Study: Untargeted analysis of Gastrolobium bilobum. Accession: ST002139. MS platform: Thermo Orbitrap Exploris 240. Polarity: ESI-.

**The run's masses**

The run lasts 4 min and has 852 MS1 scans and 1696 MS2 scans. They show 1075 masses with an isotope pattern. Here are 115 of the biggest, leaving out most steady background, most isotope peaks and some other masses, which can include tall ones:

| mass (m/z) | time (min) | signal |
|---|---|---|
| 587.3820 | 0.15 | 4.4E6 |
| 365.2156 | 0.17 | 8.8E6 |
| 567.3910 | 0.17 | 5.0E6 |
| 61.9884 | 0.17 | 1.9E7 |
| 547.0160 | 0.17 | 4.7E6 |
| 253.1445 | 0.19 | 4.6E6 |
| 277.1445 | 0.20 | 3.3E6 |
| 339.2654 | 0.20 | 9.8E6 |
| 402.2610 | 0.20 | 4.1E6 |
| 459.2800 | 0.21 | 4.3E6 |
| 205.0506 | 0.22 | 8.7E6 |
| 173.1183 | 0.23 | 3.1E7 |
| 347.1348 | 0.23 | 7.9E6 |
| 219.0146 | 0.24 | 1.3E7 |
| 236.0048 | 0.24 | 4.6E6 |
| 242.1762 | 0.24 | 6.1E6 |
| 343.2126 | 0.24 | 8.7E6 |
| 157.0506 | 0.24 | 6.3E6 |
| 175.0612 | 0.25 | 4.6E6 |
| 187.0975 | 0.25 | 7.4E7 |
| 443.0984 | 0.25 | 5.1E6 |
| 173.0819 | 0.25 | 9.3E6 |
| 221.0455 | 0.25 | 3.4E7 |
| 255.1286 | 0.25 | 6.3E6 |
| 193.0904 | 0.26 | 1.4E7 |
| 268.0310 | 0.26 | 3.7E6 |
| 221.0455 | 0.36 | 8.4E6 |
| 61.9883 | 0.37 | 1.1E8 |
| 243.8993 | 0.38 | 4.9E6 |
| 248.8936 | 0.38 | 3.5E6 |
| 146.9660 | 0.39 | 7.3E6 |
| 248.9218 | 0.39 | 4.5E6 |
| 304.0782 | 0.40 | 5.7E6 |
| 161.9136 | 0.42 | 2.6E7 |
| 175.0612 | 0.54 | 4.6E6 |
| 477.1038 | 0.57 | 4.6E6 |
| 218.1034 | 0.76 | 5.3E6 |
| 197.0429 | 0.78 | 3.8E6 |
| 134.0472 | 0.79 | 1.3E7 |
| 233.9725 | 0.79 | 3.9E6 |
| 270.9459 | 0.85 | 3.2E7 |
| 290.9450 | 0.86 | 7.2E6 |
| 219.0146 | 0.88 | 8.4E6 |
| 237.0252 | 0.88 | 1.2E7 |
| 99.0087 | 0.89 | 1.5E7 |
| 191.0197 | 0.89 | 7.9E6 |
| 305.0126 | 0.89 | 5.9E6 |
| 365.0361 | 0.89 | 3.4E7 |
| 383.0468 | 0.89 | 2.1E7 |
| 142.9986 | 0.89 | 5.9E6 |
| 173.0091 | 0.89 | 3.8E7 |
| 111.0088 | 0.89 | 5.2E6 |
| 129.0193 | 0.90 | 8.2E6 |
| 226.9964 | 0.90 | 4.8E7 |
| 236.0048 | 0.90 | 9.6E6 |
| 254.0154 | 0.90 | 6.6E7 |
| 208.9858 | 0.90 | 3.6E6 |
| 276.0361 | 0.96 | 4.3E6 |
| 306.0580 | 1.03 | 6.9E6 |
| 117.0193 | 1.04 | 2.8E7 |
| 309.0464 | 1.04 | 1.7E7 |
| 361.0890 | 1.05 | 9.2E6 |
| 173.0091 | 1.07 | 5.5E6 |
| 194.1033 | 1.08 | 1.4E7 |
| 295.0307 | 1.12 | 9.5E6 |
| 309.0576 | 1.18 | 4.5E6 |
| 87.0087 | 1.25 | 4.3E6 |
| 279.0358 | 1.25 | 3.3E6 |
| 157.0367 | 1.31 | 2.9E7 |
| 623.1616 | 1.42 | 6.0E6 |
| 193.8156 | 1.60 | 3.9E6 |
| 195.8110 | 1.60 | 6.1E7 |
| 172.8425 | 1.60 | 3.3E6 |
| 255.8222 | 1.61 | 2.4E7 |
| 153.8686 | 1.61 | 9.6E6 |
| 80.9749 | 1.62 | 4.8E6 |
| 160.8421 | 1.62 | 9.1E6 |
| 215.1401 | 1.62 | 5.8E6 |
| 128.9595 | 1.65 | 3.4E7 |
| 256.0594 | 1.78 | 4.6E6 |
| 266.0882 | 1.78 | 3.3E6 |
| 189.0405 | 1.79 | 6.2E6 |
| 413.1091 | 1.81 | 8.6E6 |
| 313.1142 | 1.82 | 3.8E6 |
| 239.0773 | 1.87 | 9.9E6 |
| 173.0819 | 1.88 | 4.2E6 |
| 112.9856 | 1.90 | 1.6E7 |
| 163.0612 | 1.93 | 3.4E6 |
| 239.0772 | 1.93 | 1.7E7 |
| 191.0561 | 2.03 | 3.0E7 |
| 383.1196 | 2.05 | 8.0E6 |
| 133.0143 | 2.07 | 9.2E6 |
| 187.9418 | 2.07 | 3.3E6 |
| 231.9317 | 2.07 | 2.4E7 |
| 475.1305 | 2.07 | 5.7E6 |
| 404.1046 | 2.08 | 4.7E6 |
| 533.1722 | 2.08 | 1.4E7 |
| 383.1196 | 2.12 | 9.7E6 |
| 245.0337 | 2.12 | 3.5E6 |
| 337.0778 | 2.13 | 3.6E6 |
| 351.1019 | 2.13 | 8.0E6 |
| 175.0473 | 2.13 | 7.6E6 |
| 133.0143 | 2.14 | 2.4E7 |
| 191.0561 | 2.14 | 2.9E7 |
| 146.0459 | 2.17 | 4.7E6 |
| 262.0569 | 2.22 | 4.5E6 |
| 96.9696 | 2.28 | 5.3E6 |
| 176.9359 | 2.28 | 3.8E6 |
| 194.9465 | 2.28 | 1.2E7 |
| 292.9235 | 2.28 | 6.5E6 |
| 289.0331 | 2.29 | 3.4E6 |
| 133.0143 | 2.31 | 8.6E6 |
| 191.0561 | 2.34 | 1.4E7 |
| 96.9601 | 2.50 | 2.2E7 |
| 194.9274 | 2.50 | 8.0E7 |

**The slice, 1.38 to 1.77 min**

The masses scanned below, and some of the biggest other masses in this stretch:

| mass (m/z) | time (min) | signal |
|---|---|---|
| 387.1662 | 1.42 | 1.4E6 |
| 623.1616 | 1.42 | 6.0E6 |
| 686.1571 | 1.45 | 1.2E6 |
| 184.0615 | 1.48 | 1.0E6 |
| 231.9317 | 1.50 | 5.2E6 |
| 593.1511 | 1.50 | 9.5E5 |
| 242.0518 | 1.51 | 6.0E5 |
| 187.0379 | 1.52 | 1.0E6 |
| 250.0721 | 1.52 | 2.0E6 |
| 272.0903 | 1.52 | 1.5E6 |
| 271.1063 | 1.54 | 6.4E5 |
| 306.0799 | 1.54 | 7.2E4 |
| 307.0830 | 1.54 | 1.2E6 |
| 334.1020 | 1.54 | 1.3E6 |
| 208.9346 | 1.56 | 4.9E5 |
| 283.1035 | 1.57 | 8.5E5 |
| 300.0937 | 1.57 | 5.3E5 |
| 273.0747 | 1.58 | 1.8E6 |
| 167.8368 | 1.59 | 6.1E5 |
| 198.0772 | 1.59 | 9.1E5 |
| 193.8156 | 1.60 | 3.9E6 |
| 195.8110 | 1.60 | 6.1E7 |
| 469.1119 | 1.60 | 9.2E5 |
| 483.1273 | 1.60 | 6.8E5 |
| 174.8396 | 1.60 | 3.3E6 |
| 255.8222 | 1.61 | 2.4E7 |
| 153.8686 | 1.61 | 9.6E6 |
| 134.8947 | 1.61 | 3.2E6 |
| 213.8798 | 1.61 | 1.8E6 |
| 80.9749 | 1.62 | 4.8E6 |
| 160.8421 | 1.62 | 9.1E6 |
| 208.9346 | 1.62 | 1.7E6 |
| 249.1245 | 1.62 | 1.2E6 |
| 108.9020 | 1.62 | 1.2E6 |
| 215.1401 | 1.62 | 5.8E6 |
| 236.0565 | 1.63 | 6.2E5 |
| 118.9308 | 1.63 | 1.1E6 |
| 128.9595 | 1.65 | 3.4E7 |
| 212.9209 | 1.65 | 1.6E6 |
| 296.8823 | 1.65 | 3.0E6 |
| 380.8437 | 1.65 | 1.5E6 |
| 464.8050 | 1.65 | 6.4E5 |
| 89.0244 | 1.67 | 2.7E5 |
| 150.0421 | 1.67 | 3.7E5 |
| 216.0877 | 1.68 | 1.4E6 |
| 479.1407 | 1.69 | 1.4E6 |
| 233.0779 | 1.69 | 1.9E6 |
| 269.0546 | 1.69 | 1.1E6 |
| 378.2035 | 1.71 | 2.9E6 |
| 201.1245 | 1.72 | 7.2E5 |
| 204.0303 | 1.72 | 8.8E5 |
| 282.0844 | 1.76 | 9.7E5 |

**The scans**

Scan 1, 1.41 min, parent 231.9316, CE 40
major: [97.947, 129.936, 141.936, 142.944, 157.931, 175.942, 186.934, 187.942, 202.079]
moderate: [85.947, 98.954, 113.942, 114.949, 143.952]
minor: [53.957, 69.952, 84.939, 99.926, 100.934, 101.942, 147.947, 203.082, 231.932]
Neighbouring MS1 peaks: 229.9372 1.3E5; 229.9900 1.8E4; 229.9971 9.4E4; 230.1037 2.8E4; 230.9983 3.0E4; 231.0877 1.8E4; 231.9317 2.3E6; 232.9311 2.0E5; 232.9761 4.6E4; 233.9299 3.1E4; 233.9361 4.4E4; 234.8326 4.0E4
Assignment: Likely inorganic or metal-containing ion.

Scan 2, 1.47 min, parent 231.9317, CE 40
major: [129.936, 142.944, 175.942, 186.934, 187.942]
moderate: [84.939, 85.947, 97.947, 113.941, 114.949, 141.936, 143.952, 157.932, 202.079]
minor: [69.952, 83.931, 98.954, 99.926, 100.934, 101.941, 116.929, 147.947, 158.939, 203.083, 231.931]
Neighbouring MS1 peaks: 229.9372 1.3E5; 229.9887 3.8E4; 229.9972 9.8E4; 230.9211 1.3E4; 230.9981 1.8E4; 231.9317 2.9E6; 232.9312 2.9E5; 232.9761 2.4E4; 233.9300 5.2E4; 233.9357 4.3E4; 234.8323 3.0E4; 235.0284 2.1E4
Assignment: Likely inorganic or metal-containing ion.

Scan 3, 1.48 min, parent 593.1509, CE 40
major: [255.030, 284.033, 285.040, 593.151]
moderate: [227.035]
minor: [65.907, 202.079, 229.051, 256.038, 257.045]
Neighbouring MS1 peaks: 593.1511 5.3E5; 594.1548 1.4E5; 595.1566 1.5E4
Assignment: [M-H]- of kaempferol-3-O-rutinoside (C27H30O15); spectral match. CC1OC(OCC2OC(Oc3c(-c4ccc(O)cc4)oc4cc(O)cc(O)c4c3=O)C(O)C(O)C2O)C(O)C(O)C1O The spectrum does not separate it from Kaempferol-3-O-glucosyl(1-2)rhamnoside (CC1OC(Oc2c(-c3ccc(O)cc3)oc3cc(O)cc(O)c3c2=O)C(OC2OC(CO)C(O)C(O)C2O)C(O)C1O). Belongs to Phenylpropanoids and polyketides / Flavonoids.
Assigned peaks:
227.035: C13H7O4-
229.051: C13H9O4-
257.045: C14H9O5-
284.033: C15H8O6-•
285.040: C15H9O6-
593.151: precursor

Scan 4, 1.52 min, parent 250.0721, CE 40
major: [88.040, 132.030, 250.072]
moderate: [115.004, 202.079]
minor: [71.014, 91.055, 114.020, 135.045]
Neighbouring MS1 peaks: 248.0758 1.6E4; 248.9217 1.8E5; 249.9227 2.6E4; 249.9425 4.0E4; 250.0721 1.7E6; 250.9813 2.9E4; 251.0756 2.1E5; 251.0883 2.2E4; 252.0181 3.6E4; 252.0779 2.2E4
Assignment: [M-H]- of C12H13NO5, probably Phenylacetylaspartic acid, O=C(O)CC(NC(=O)Cc1ccccc1)C(=O)O. Class: Carboxylic acids and derivatives.
Chance of each structure for C12H13NO5 [M-H]-:
Phenylacetylaspartic acid, O=C(O)CC(NC(=O)Cc1ccccc1)C(=O)O 85%
other 15%
Assigned peaks:
71.014: C3H3O2-
88.040: C3H6NO2-
91.055: C7H7-
115.004: C4H3O4-
132.030: C4H6NO4-
135.045: C8H7O2-
250.072: precursor

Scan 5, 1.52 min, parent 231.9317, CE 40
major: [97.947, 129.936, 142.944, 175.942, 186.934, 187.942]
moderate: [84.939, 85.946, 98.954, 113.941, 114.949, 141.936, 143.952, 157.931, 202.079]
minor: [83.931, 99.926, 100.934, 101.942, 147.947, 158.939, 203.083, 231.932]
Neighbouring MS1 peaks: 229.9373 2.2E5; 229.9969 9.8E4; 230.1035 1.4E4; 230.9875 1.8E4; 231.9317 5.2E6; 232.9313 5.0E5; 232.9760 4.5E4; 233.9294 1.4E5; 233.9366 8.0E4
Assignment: Likely inorganic or metal-containing ion.

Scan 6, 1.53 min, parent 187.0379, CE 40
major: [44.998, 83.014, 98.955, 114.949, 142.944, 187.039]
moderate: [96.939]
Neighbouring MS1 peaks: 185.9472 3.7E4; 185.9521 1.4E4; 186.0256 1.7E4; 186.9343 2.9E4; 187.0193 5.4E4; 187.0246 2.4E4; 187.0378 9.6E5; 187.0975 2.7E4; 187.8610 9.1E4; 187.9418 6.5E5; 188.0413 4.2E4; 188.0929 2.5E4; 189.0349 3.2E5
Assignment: Likely inorganic or metal-containing ion.

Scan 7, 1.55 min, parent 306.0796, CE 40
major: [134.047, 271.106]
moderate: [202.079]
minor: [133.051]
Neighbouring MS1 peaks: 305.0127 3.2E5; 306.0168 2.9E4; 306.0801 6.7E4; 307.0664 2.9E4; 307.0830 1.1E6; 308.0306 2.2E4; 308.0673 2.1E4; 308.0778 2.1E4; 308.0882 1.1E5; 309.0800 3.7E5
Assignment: By mass alone: 134.047 C5H4N5-, 133.051 C5H9O4-. Possible markers: 134.047 (deprotonated adenine).

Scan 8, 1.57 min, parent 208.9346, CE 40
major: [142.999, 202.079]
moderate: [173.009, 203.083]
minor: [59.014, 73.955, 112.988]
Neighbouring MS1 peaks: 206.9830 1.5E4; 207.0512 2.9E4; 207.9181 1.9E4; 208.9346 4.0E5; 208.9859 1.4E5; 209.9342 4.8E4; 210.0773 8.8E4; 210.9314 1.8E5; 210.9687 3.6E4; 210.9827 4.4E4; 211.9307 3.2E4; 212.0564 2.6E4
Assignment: No confident match or formula.

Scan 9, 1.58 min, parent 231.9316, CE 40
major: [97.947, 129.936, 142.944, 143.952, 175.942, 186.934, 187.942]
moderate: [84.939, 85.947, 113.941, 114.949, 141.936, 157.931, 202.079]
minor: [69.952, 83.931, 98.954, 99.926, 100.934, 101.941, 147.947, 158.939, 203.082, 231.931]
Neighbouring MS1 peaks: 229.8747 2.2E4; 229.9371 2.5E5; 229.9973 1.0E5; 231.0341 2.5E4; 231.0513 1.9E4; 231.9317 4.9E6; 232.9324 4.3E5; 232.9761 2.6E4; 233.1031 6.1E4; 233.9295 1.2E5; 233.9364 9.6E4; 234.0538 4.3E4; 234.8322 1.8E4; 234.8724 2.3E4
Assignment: Likely inorganic or metal-containing ion.

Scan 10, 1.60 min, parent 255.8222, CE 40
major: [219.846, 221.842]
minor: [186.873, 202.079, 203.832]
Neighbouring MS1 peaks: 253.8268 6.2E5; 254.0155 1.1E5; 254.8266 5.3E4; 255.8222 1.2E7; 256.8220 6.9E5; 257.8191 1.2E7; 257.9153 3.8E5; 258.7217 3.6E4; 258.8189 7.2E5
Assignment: Likely inorganic or metal-containing ion.

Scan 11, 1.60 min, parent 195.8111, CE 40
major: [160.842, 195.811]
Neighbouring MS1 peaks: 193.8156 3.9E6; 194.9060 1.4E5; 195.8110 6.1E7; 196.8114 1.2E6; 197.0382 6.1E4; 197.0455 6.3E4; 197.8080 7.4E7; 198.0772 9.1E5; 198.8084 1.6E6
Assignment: Likely inorganic or metal-containing ion.

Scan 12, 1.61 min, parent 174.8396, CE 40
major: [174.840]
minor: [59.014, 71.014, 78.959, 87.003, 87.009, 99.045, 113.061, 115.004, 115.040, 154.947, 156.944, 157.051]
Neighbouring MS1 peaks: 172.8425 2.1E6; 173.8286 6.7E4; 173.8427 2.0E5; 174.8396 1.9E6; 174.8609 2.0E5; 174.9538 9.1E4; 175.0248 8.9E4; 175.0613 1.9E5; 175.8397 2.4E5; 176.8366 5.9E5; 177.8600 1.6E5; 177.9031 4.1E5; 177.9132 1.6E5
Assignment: No annotation.

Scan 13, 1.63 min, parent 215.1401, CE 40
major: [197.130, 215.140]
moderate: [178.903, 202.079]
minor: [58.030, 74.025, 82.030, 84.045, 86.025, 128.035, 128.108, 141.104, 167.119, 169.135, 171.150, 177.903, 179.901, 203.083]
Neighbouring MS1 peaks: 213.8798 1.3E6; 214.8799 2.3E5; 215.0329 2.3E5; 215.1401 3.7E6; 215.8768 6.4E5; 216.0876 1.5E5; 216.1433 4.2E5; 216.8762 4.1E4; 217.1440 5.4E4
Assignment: The ion is C10H19N2O3-. Class: Carboxylic acids and derivatives.
Assigned peaks:
74.025: C2H4NO2-
82.030: C4H4NO-
84.045: C4H6NO-
86.025: C3H4NO2-
128.035: C5H6NO3- loss of C5H13N
128.108: C7H14NO- loss of C3H5NO2
141.104: C7H13N2O- loss of C3H6O2
169.135: C9H17N2O- loss of CH2O2
171.150: C9H19N2O- loss of CO2
197.130: C10H17N2O2- loss of H2O
215.140: precursor

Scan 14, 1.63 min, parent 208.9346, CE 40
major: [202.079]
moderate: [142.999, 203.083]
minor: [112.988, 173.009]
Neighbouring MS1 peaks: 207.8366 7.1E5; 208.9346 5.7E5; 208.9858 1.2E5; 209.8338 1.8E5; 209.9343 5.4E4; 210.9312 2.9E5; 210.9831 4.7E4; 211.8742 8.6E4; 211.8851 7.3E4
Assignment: Unassigned.

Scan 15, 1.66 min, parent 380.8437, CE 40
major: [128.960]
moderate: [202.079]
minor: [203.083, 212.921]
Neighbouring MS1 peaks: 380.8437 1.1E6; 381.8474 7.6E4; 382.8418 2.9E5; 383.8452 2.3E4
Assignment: Likely inorganic or metal-containing ion.

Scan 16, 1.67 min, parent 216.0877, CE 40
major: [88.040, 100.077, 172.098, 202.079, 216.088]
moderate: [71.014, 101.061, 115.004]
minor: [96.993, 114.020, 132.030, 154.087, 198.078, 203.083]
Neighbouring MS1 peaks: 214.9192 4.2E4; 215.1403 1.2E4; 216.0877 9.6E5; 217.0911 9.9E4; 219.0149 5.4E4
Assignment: C9H14NO5-; most likely C9H15NO5 as [M-H]-. No structure assigned. Class: Carboxylic acids and derivatives.
Chance of each structure for C9H15NO5 [M-H]-:
2-(3-methylbutanoylamino)butanedioic acid, CC(C)CC(=O)NC(CC(=O)O)C(=O)O 19%
2-(pentanoylamino)butanedioic acid, CCCCC(=O)NC(CC(=O)O)C(=O)O (in silico) 6%
other 75%
Assigned peaks:
71.014: C3H3O2-
88.040: C3H6NO2-
100.077: C5H10NO-
101.061: C5H9O2-
114.020: C4H4NO3-
115.004: C4H3O4-
172.098: C8H14NO3- loss of CO2
198.078: C9H12NO4- loss of H2O
216.088: precursor

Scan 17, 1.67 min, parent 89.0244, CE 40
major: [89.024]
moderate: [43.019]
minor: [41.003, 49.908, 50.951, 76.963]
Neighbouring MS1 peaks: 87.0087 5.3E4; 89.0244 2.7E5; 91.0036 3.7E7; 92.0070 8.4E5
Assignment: The ion is C3H5O3-. Class: Hydroxy acids and derivatives. Possibly formed in the source.
Assigned peaks:
41.003: C2HO- loss of CH4O2
43.019: C2H3O- loss of CH2O2
89.024: precursor

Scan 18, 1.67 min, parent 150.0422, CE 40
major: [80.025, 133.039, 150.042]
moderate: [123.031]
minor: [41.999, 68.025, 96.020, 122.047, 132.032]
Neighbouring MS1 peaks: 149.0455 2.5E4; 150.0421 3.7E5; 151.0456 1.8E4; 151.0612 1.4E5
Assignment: C5H4N5O-; most likely C5H5N5O as [M-H]-. No structure assigned. Class: Imidazopyrimidines.
Chance of each structure for C5H5N5O [M-H]-:
Nc1ncn(O)c2ncnc1-2 (in silico) 17%
6-amino-9H-purin-1-ium-1-olate, Nc1c2nc[nH]c2nc[n+]1[O-] 9%
7-oxido-7H-purin-7-ium-6-amine, Nc1ncnc2c1[NH+]([O-])C=N2 7%
9-hydroxypurin-6-amine, Nc1ncnc2c1ncn2O 7%
other 60%
Assigned peaks:
41.999: CNO-
80.025: C3H2N3- loss of C2H2N2O
96.020: C3H2N3O- loss of C2H2N2
123.031: C4H3N4O- loss of HCN
133.039: C5H3N5-•
150.042: precursor

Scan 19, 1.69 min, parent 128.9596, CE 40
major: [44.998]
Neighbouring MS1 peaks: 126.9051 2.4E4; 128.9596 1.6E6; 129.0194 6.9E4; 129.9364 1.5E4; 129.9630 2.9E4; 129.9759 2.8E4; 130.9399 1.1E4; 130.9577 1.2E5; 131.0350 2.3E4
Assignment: Reads as salt cluster ion (C2H2O4K-). This scan alone may not settle the call.

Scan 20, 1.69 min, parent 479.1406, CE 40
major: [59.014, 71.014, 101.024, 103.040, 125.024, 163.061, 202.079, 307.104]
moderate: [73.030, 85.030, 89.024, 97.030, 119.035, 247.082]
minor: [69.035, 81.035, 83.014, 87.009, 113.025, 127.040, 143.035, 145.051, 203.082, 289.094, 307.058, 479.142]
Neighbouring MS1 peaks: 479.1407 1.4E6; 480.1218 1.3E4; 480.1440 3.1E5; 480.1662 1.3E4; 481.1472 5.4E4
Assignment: C19H27O14-; most likely C18H26O12 as [M+HCOO]-. No structure assigned.
Chance of each structure for C18H26O12 [M+HCOO]-:
Cc1occc(=O)c1OC1OC(COC2OC(C)C(O)C(O)C2O)C(O)C(O)C1O (in silico) 24%
other 76%
Assigned peaks:
59.014: C2H3O2-
71.014: C3H3O2-
73.030: C3H5O2-
81.035: C5H5O-
83.014: C4H3O2-
85.030: C4H5O2-
89.024: C3H5O3-
97.030: C5H5O2-
101.024: C4H5O3-
103.040: C4H7O3-
119.035: C4H7O4-
125.024: C6H5O3-
127.040: C6H7O3-
143.035: C6H7O4-
145.051: C6H9O4-
163.061: C6H11O5-
247.082: C10H15O7-
307.104: C12H19O9-
479.142: precursor

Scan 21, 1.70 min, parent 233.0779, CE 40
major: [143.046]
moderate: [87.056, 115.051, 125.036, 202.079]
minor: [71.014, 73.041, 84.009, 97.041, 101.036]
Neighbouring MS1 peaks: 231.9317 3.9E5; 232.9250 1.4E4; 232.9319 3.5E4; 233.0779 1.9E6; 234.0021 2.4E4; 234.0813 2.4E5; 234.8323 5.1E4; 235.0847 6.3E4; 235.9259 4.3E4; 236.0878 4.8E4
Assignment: The ion is C8H13N2O6-. Class: Carboxylic acids and derivatives.
Assigned peaks:
73.041: C2H5N2O-
84.009: C3H2NO2-
87.056: C3H7N2O-
101.036: C3H5N2O2-
115.051: C4H7N2O2-
125.036: C5H5N2O2-
143.046: C5H7N2O3- loss of C3H6O3

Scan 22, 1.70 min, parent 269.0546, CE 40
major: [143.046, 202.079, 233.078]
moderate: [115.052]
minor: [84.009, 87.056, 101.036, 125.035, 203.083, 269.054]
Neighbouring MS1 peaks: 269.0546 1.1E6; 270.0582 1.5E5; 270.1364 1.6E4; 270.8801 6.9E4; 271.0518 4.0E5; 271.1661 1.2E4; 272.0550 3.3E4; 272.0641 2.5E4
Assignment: C8H14ClN2O6-; most likely C8H14N2O6 as [M+Cl]-. No structure assigned.
Chance of each structure for C8H14N2O6 [M+Cl]-:
O=CNCC(=O)NC1OC(CO)C(O)C1O 25%
O=CNCC(=O)NC1OCC(O)C(O)C1O (in silico) 10%
NC(=O)CN(C=O)C1OC(CO)C(O)C1O 6%
other 59%
Assigned peaks:
87.056: C3H7N2O-
101.036: C3H5N2O2-
115.052: C4H7N2O2-
125.035: C5H5N2O2-
143.046: C5H7N2O3-
233.078: C8H13N2O6- loss of HCl
269.054: precursor

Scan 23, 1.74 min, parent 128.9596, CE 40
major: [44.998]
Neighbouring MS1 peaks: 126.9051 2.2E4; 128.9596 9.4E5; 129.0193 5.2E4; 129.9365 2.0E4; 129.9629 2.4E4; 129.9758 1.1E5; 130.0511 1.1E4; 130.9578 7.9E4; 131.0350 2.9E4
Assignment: Reads as salt cluster ion (C2H2O4K-). This scan alone may not settle the call.

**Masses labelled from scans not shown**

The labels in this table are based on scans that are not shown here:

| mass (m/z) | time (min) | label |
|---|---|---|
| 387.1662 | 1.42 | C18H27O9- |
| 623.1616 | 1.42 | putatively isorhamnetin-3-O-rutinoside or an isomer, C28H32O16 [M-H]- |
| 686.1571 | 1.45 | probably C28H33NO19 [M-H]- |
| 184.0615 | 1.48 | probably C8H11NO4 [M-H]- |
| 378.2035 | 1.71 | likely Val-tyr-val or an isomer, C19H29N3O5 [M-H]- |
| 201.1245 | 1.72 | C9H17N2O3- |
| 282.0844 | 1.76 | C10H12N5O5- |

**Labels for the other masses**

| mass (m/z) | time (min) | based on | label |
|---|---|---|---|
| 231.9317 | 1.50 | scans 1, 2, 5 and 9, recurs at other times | probably an inorganic or metal-containing ion (perhaps background, or a peak's tail) |
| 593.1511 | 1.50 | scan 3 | putatively kaempferol-3-O-rutinoside or an isomer, C27H30O15 [M-H]- |
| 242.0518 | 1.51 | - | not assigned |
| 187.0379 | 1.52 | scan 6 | probably an inorganic or metal-containing ion |
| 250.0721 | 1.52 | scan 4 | likely Phenylacetylaspartic acid, C12H13NO5 [M-H]- |
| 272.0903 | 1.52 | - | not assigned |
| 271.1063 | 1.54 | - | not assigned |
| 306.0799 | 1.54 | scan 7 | not assigned |
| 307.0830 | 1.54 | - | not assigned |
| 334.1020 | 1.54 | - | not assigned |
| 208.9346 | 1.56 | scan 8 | not assigned |
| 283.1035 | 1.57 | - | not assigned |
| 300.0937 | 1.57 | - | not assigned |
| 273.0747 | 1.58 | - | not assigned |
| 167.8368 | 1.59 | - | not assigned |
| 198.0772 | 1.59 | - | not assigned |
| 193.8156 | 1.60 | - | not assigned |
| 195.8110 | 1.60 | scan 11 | probably an inorganic or metal-containing ion |
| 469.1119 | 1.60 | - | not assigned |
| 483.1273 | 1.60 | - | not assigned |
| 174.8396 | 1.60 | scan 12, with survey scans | probably an isotope peak of 172.8425 |
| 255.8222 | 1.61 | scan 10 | probably an inorganic or metal-containing ion |
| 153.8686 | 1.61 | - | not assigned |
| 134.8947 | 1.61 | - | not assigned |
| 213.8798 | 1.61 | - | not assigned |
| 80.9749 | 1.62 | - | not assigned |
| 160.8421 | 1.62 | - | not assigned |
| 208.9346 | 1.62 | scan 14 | not assigned |
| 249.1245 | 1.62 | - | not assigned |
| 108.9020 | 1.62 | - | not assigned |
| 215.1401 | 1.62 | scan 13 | C10H19N2O3- |
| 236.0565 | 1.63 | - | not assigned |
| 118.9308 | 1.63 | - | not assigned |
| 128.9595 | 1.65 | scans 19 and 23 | probably a salt cluster ion |
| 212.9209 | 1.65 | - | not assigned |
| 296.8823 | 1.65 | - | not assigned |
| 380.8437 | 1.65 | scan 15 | probably an inorganic or metal-containing ion |
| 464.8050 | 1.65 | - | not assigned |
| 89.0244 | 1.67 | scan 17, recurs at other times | C3H5O3- (perhaps background, or a peak's tail) |
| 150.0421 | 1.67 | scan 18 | probably C5H5N5O [M-H]- |
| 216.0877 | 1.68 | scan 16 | probably C9H15NO5 [M-H]- |
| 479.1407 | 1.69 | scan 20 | probably C18H26O12 [M+HCOO]- |
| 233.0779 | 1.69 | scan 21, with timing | probably [M-H]- of the molecule that gives 269.0546 (C8H14N2O6) |
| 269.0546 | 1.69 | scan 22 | probably C8H14N2O6 [M+Cl]- |
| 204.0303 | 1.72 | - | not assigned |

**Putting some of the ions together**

- At 1.69 min, 2 masses probably come from one molecule, C8H14N2O6: 269.0546 [M+Cl]- and 233.0779 [M-H]-.